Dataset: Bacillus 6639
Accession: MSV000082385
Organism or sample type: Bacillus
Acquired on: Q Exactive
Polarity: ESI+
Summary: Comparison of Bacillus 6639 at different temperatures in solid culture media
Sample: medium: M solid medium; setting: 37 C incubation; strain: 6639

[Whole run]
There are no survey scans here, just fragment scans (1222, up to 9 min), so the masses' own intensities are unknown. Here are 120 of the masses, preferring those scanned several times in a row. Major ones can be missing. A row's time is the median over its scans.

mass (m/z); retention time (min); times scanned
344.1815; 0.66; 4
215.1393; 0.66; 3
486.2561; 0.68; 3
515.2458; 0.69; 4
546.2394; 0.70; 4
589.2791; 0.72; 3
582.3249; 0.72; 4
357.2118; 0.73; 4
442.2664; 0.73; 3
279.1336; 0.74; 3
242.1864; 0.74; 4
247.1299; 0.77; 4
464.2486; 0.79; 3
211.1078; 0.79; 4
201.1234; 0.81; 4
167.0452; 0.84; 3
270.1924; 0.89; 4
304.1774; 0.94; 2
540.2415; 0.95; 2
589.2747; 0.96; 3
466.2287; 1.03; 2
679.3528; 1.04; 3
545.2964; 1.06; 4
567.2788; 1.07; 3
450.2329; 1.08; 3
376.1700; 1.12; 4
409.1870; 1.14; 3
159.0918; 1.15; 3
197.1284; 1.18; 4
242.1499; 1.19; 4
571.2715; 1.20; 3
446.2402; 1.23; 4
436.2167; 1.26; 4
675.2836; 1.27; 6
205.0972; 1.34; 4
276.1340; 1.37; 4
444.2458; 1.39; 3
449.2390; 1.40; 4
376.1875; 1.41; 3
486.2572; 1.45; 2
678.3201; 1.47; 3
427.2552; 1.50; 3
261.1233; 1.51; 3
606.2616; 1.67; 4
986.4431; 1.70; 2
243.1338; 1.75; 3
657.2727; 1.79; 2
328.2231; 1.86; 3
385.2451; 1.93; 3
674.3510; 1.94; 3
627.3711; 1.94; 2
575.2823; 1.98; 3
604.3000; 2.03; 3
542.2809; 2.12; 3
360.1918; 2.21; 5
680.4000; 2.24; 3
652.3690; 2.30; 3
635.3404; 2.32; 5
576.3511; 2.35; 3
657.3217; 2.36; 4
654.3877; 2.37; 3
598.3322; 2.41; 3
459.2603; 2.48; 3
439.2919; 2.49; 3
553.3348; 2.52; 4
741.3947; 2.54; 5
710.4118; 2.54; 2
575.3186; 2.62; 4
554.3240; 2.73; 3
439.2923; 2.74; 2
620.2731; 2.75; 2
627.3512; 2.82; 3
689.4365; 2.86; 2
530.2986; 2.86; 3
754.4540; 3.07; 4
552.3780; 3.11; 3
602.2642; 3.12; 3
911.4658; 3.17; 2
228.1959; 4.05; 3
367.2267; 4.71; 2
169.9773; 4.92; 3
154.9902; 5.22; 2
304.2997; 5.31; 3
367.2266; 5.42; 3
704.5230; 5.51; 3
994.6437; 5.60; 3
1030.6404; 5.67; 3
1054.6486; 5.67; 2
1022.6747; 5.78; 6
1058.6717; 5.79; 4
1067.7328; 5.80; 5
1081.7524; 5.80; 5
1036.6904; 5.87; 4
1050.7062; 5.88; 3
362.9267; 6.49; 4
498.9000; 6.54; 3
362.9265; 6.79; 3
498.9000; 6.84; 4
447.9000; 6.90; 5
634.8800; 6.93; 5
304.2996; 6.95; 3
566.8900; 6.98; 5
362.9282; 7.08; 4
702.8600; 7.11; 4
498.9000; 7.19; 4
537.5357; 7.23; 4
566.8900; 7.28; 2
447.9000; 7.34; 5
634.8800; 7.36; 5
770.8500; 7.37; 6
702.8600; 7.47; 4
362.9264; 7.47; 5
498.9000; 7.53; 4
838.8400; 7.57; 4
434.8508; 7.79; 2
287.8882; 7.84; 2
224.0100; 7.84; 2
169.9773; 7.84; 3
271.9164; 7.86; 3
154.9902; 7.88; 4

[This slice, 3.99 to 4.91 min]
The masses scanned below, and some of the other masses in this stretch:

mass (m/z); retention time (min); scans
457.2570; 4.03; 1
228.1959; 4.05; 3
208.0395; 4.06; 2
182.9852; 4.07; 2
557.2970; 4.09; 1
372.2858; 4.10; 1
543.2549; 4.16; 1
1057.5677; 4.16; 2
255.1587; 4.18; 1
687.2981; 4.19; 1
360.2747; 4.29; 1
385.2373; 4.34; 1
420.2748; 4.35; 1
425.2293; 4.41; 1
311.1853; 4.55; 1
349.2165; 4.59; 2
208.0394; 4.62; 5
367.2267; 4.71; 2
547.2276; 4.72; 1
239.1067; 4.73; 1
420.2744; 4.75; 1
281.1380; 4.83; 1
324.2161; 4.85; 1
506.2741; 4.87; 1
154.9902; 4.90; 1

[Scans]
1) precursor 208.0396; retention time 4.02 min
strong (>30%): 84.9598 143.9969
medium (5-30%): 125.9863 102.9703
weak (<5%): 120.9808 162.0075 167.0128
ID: Reads as calcium adduct ion (CaC7H10N3O2+). Estimated probability 0.80.

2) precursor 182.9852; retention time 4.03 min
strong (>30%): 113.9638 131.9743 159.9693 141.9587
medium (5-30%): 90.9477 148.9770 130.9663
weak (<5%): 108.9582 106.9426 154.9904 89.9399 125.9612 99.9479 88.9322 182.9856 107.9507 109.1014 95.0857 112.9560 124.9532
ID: Likely inorganic or metal-containing ion. Estimated probability 0.80.

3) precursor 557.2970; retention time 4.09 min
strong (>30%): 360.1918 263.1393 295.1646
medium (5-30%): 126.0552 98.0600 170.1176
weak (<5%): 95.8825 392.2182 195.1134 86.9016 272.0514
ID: Ion C29H41N4O7+, likely [M+H]+ of C29H40N4O7; structure open. Estimated probability 0.99.
Peak assignments: 360.1918: C19H26N3O4+ | 295.1646: C15H23N2O4+ | 263.1393: C14H19N2O3+ | 170.1176: C9H16NO2+ | 126.0552: C6H8NO2+ | 98.0600: C5H8NO+

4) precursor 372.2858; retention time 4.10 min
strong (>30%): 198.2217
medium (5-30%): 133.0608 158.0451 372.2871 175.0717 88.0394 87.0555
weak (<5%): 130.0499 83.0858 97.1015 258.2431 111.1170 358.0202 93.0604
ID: Ranked ion formulas (unconfirmed): C19H38N3O4+ 0.85. Top candidate: [M+H]+ of C19H37N3O4. If C19H38N3O4+: fragments: 198.2217 C13H28N+, 175.0717 C6H11N2O4+, 158.0451 C6H8NO4+, 133.0608 C4H9N2O3+, 130.0499 C5H8NO3+, 88.0394 C3H6NO2+, 87.0555 C3H7N2O+.

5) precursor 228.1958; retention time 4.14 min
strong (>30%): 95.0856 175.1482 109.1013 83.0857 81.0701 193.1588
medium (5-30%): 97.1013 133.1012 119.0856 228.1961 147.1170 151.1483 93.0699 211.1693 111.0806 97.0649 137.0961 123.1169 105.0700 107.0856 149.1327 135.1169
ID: Ion formula C13H26NO2+; adduct and structure open. Estimated probability 1.00. Likely class: Fatty Acyls.
Peak assignments: 228.1961: C13H26NO2+ precursor | 211.1693: C13H23O2+ (NH3 lost) | 193.1588: C13H21O+ (H2O + NH3 lost) | 175.1482: C13H19+ (2 H2O + NH3 lost) | 151.1483: C11H19+ (C2H7NO2 lost) | 149.1327: C11H17+ | 147.1170: C11H15+ | 135.1169: C10H15+ | 133.1012: C10H13+ | 123.1169: C9H15+ | 119.0856: C9H11+ | 111.0806: C7H11O+ | 109.1013: C8H13+ | 107.0856: C8H11+ | 105.0700: C8H9+ | 97.1013: C7H13+ | 97.0649: C6H9O+ | 95.0856: C7H11+ | 93.0699: C7H9+ | 83.0857: C6H11+ | 81.0701: C6H9+

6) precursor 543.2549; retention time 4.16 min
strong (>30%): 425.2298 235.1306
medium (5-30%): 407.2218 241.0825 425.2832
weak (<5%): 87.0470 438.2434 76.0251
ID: Ion C28H40NaO9+, likely [M+Na]+ of C28H40O9; structure open. Estimated probability 0.73.
Peak assignments: 425.2298: C24H34NaO5+ | 407.2218: C26H31O4+ | 235.1306: C12H20NaO3+
Structure candidates for C28H40O9 [M+Na]+, most likely first: 15% CC1CCC(O)CCC=CC(O)CC(O)CC=CC=CC(OC(=O)CCC(=O)O)CC=CC=CC(=O)O1 (in silico) | 85% other

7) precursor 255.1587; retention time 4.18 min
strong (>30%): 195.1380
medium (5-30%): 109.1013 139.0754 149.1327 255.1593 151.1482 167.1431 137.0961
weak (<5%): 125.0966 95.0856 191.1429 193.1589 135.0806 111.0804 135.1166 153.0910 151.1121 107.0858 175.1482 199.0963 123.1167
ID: Ion C14H23O4+, likely [M+H]+ of C14H22O4; structure open. Estimated probability 0.91.
Peak assignments: 255.1593: C14H23O4+ precursor | 195.1380: C12H19O2+ (C2H4O2 lost) | 167.1431: C11H19O+ (C3H4O3 lost) | 151.1482: C11H19+ | 149.1327: C11H17+ | 139.0754: C8H11O2+ | 137.0961: C9H13O+ | 125.0966: C8H13O+ | 109.1013: C8H13+

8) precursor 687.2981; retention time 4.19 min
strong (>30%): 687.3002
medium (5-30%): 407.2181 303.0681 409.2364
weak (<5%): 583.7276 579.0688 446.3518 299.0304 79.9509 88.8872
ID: Ion C34H48NaO13+, likely [M+Na]+ of C34H48O13; structure open. Estimated probability 0.74.
Peak assignments: 687.3002: C34H48NaO13+ precursor | 407.2181: C24H32NaO4+ | 303.0681: C10H16NaO9+

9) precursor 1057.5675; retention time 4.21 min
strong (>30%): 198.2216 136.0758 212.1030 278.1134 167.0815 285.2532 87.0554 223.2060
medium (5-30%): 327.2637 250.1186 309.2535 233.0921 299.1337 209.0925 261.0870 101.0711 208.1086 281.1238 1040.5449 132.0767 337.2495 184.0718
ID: Ion C49H77N12O14+, likely [M+H]+ of C49H76N12O14; structure open. Estimated probability 0.98.
Peak assignments: 1040.5449: C49H74N11O14+ (NH3 lost) | 337.2495: C19H33N2O3+ | 327.2637: C18H35N2O3+ | 309.2535: C18H33N2O2+ | 299.1337: C11H23O9+ | 285.2532: C16H33N2O2+ | 278.1134: C13H16N3O4+ | 261.0870: C13H13N2O4+ | 250.1186: C12H16N3O3+ | 233.0921: C12H13N2O3+ | 223.2060: C15H27O+ | 212.1030: C9H14N3O3+ | 209.0925: C10H13N2O3+ | 208.1086: C10H14N3O2+ | 198.2216: C13H28N+ | 184.0718: C7H10N3O3+ | 167.0815: C8H11N2O2+ | 136.0758: C8H10NO+ | 132.0767: C4H10N3O2+ | 101.0711: C4H9N2O+ | 87.0554: C3H7N2O+
Structure candidates for C49H76N12O14 [M+H]+, most likely first: 16% Iturin A-4, CC(C)CCCCCCCCCC1CC(O)=NC(CC(N)=O)C(O)=NC(Cc2ccc(O)cc2)C(O)=NC(CC(N)=O)C(O)=NC(CCC(N)=O)C(=O)N2CCCC2C(O)=NC(CC(N)=O)C(O)=NC(CO)C(O)=N1 | 6% C-15 iturin A, CCC(C)CCCCCCCCC1CC(=O)NC(CC(N)=O)C(=O)NC(Cc2ccc(O)cc2)C(=O)NC(CC(N)=O)C(=O)NC(CCC(N)=O)C(=O)N2CCCC2C(=O)NC(CC(N)=O)C(=O)NC(CO)C(=O)N1 | 78% other

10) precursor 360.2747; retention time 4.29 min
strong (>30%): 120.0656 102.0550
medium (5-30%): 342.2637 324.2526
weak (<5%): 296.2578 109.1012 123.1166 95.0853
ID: Ion C19H38NO5+, likely [M+H]+ of C19H37NO5; structure open. Estimated probability 0.99. Likely class: Carboxylic acids and derivatives.
Peak assignments: 342.2637: C19H36NO4+ (H2O lost) | 324.2526: C19H34NO3+ (2 H2O lost) | 120.0656: C4H10NO3+ | 102.0550: C4H8NO2+
Structure candidates for C19H37NO5 [M+H]+, most likely first: 9% CC(O)C(NC(=O)CCCCCCCCCCCCCCO)C(=O)O (in silico) | 5% CCCCCCCCCCCCC(O)CC(=O)NC(C(=O)O)C(C)O (in silico) | 3% 4-hydroxy-2-(3-hydroxypentadecanoylamino)butanoic acid, CCCCCCCCCCCCC(O)CC(=O)NC(CCO)C(=O)O (in silico) | 83% other

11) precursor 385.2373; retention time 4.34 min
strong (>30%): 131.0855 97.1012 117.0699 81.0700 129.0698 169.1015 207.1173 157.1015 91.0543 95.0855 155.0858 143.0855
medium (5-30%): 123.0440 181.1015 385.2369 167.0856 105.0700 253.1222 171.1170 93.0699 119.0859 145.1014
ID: Ion formula C24H33O4+; adduct and structure open. Estimated probability 1.00.
Peak assignments: 385.2369: C24H33O4+ precursor | 253.1222: C17H17O2+ | 207.1173: C16H15+ | 181.1015: C14H13+ | 171.1170: C13H15+ | 169.1015: C13H13+ | 167.0856: C13H11+ | 157.1015: C12H13+ | 155.0858: C12H11+ | 145.1014: C11H13+ | 143.0855: C11H11+ | 131.0855: C10H11+ | 129.0698: C10H9+ | 123.0440: C7H7O2+ | 119.0859: C9H11+ | 117.0699: C9H9+ | 105.0700: C8H9+ | 97.1012: C7H13+ | 95.0855: C7H11+ | 93.0699: C7H9+ | 91.0543: C7H7+ | 81.0700: C6H9+

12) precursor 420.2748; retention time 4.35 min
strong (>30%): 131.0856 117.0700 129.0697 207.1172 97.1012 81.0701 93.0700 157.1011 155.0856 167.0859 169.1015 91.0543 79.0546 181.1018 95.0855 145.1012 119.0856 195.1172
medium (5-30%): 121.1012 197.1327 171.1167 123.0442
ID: Tentatively Macrolactin A, CC1CCCC=CC=CC(O)CC(O)CC=CC=CC(O)CC=CC=CC(=O)O1 or a related isomer (C24H34O5, [M+NH4]+). Estimated probability 0.52.
Peak assignments: 207.1172: C16H15+ | 197.1327: C15H17+ | 195.1172: C15H15+ | 181.1018: C14H13+ | 171.1167: C13H15+ | 169.1015: C13H13+ | 167.0859: C13H11+ | 157.1011: C12H13+ | 155.0856: C12H11+ | 145.1012: C11H13+ | 131.0856: C10H11+ | 129.0697: C10H9+ | 123.0442: C7H7O2+ | 121.1012: C9H13+ | 119.0856: C9H11+ | 117.0700: C9H9+ | 97.1012: C7H13+ | 95.0855: C7H11+ | 93.0700: C7H9+ | 91.0543: C7H7+ | 81.0701: C6H9+ | 79.0546: C6H7+
Structure candidates for C24H34O5 [M+NH4]+, most likely first: 37% Macrolactin A, CC1CCCC=CC=CC(O)CC(O)CC=CC=CC(O)CC=CC=CC(=O)O1 | 63% other

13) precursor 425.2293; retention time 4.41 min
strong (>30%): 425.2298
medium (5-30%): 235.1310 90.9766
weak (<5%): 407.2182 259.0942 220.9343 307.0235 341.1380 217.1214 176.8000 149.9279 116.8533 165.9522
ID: Elutes with scan 12, and together they fit one molecule, C24H34O5, as [M+NH4]+ there and [M+Na]+ here. So this ion is probably C24H34NaO5+.
Peak assignments: 425.2298: C24H34NaO5+ precursor | 407.2182: C24H32NaO4+ (H2O lost) | 259.0942: C13H16NaO4+ | 235.1310: C12H20NaO3+ | 217.1214: C14H17O2+
Structure candidates for C24H34O5 [M+Na]+, most likely first: 15% macrolactin F, CC1CCCC=CCCC(=O)CC(O)CC=CC=CC(O)CC=CC=CC(=O)O1 | 5% Macrolactin A, CC1CCCC=CC=CC(O)CC(O)CC=CC=CC(O)CC=CC=CC(=O)O1 | 80% other

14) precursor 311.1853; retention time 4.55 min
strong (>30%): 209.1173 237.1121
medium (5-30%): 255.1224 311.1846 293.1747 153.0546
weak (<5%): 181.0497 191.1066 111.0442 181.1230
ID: Ion C17H27O5+, likely [M+H]+ of C17H26O5; structure open. Estimated probability 0.83.
Peak assignments: 311.1846: C17H27O5+ precursor | 293.1747: C17H25O4+ (H2O lost) | 255.1224: C13H19O5+ (C4H8 lost) | 237.1121: C13H17O4+ (C4H10O lost) | 209.1173: C12H17O3+ | 191.1066: C12H15O2+ | 181.0497: C9H9O4+ | 153.0546: C8H9O3+

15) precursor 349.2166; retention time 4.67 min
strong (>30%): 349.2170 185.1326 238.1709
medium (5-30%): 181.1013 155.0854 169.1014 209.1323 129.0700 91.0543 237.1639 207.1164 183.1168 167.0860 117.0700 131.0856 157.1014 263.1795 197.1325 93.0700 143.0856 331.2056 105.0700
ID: Ion formula C24H29O2+; adduct and structure open. Estimated probability 0.99.
Peak assignments: 349.2170: C24H29O2+ precursor | 331.2056: C24H27O+ (H2O lost) | 263.1795: C20H23+ (C4H6O2 lost) | 238.1709: C18H22+• | 237.1639: C18H21+ | 209.1323: C16H17+ | 207.1164: C16H15+ | 197.1325: C15H17+ | 185.1326: C14H17+ | 183.1168: C14H15+ | 181.1013: C14H13+ | 169.1014: C13H13+ | 167.0860: C13H11+ | 157.1014: C12H13+ | 155.0854: C12H11+ | 143.0856: C11H11+ | 131.0856: C10H11+ | 129.0700: C10H9+ | 117.0700: C9H9+ | 105.0700: C8H9+ | 93.0700: C7H9+ | 91.0543: C7H7+

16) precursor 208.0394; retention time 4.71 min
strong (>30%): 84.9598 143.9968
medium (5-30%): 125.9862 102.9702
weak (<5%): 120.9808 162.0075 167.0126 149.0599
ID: Reads as calcium adduct ion (CaC7H10N3O2+). Estimated probability 0.80.

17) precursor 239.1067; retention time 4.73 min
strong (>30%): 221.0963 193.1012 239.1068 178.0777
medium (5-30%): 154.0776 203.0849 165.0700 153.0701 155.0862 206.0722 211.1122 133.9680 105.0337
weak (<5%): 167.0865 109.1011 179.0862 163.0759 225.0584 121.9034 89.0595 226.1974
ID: Ion formula C16H15O2+; adduct and structure open. Estimated probability 0.99.
Peak assignments: 239.1068: C16H15O2+ precursor | 221.0963: C16H13O+ (H2O lost) | 211.1122: C15H15O+ (CO lost) | 203.0849: C16H11+ (2 H2O lost) | 193.1012: C15H13+ (CH2O2 lost) | 178.0777: C14H10+• | 167.0865: C13H11+ (C3H4O2 lost) | 165.0700: C13H9+ (C3H6O2 lost) | 155.0862: C12H11+ (C4H4O2 lost) | 154.0776: C12H10+• | 153.0701: C12H9+ (C4H6O2 lost) | 105.0337: C7H5O+

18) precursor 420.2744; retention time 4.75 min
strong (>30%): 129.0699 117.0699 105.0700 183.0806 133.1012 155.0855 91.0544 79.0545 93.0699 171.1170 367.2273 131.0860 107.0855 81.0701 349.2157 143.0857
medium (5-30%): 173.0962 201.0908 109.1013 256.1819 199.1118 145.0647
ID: Ion formula C24H38NO5+; adduct and structure open. Estimated probability 1.00.
Peak assignments: 367.2273: C24H31O3+ (2 H2O + NH3 lost) | 349.2157: C24H29O2+ | 256.1819: C18H24O+• | 201.0908: C13H13O2+ | 199.1118: C14H15O+ | 183.0806: C13H11O+ | 173.0962: C12H13O+ | 171.1170: C13H15+ | 155.0855: C12H11+ | 145.0647: C10H9O+ | 143.0857: C11H11+ | 133.1012: C10H13+ | 131.0860: C10H11+ | 129.0699: C10H9+ | 117.0699: C9H9+ | 109.1013: C8H13+ | 107.0855: C8H11+ | 105.0700: C8H9+ | 93.0699: C7H9+ | 91.0544: C7H7+ | 81.0701: C6H9+ | 79.0545: C6H7+

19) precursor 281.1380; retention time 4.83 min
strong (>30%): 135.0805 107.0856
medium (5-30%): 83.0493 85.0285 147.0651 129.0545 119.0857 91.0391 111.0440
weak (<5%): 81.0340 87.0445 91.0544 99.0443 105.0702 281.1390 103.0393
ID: Ion formula C15H21O5+; adduct and structure open. Estimated probability 0.99.
Peak assignments: 281.1390: C15H21O5+ precursor | 147.0651: C6H11O4+ | 135.0805: C9H11O+ | 129.0545: C6H9O3+ | 119.0857: C9H11+ | 111.0440: C6H7O2+ | 107.0856: C8H11+ | 91.0391: C3H7O3+ | 85.0285: C4H5O2+ | 83.0493: C5H7O+
Structure candidates for C15H22O6 [M+H-H2O]+, most likely first: 9% Cc1ccc(C2OC(CO)C(O)C(C(O)CO)O2)cc1C | 5% Cc1ccc(C2OCC(O)C(C(O)C(O)CO)O2)c(C)c1 | 86% other

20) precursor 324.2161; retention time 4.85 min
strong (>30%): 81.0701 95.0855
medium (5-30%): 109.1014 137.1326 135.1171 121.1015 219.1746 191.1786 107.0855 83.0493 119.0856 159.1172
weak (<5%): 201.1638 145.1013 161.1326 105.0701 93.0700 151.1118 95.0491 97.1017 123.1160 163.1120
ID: Ion formula C18H30NO4+; adduct and structure open. Estimated probability 1.00. Likely class: Prenol lipids.
Peak assignments: 219.1746: C15H23O+ | 191.1786: C14H23+ | 159.1172: C12H15+ | 137.1326: C10H17+ | 135.1171: C10H15+ | 121.1015: C9H13+ | 119.0856: C9H11+ | 109.1014: C8H13+ | 107.0855: C8H11+ | 95.0855: C7H11+ | 83.0493: C5H7O+ | 81.0701: C6H9+

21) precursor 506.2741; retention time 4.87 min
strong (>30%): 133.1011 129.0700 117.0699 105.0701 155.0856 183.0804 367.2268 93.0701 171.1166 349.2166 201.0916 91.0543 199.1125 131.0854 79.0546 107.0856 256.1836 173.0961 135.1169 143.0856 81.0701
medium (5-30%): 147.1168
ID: Ion C27H40NO8+, likely [M+NH4]+ of C27H36O8; structure open. Estimated probability 0.85.
Peak assignments: 367.2268: C24H31O3+ | 349.2166: C24H29O2+ | 201.0916: C13H13O2+ | 199.1125: C14H15O+ | 183.0804: C13H11O+ | 173.0961: C12H13O+ | 171.1166: C13H15+ | 155.0856: C12H11+ | 147.1168: C11H15+ | 143.0856: C11H11+ | 135.1169: C10H15+ | 133.1011: C10H13+ | 131.0854: C10H11+ | 129.0700: C10H9+ | 117.0699: C9H9+ | 107.0856: C8H11+ | 105.0701: C8H9+ | 93.0701: C7H9+ | 91.0543: C7H7+ | 81.0701: C6H9+ | 79.0546: C6H7+
Structure candidates for C27H36O8 [M+NH4]+, most likely first: 21% 7-o-malonyl macrolactin A, CC1CCCC=CC=CC(O)CC(O)CC=CC=CC(OC(=O)CC(=O)O)CC=CC=CC(=O)O1 | 79% other

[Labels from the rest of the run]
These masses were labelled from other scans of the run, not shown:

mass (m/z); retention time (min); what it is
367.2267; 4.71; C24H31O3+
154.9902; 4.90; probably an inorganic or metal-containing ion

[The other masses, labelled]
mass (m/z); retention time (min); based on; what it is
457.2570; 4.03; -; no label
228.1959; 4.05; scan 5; C13H26NO2+
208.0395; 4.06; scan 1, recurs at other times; probably a calcium adduct ion (perhaps background, or a peak's tail)
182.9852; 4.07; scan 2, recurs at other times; probably an inorganic or metal-containing ion (perhaps background, or a peak's tail)
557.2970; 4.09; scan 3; probably C29H40N4O7 [M+H]+
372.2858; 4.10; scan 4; no label
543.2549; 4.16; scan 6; probably C28H40O9 [M+Na]+
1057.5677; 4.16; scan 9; probably C49H76N12O14 [M+H]+
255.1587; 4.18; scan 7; probably C14H22O4 [M+H]+
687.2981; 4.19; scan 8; probably C34H48O13 [M+Na]+
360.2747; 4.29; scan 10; probably C19H37NO5 [M+H]+
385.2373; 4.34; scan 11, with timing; probably [M+H-H2O]+ of the molecule that gives 420.2748 (tentatively Macrolactin A or an isomer)
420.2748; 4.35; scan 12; tentatively Macrolactin A or an isomer, C24H34O5 [M+NH4]+
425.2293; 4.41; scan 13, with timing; probably [M+Na]+ of the molecule that gives 420.2748 (tentatively Macrolactin A or an isomer)
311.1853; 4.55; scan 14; probably C17H26O5 [M+H]+
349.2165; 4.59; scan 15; C24H29O2+
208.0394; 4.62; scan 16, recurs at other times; probably a calcium adduct ion (perhaps background, or a peak's tail)
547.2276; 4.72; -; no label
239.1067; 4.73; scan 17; C16H15O2+
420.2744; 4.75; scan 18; C24H38NO5+
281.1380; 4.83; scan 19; C15H21O5+
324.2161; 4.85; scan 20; C18H30NO4+
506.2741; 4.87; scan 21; probably C27H36O8 [M+NH4]+

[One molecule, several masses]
- At 4.35 min, 3 masses probably come from one molecule, tentatively Macrolactin A or an isomer (C24H34O5): 420.2748 [M+NH4]+, 425.2293 [M+Na]+ and 385.2373 [M+H-H2O]+.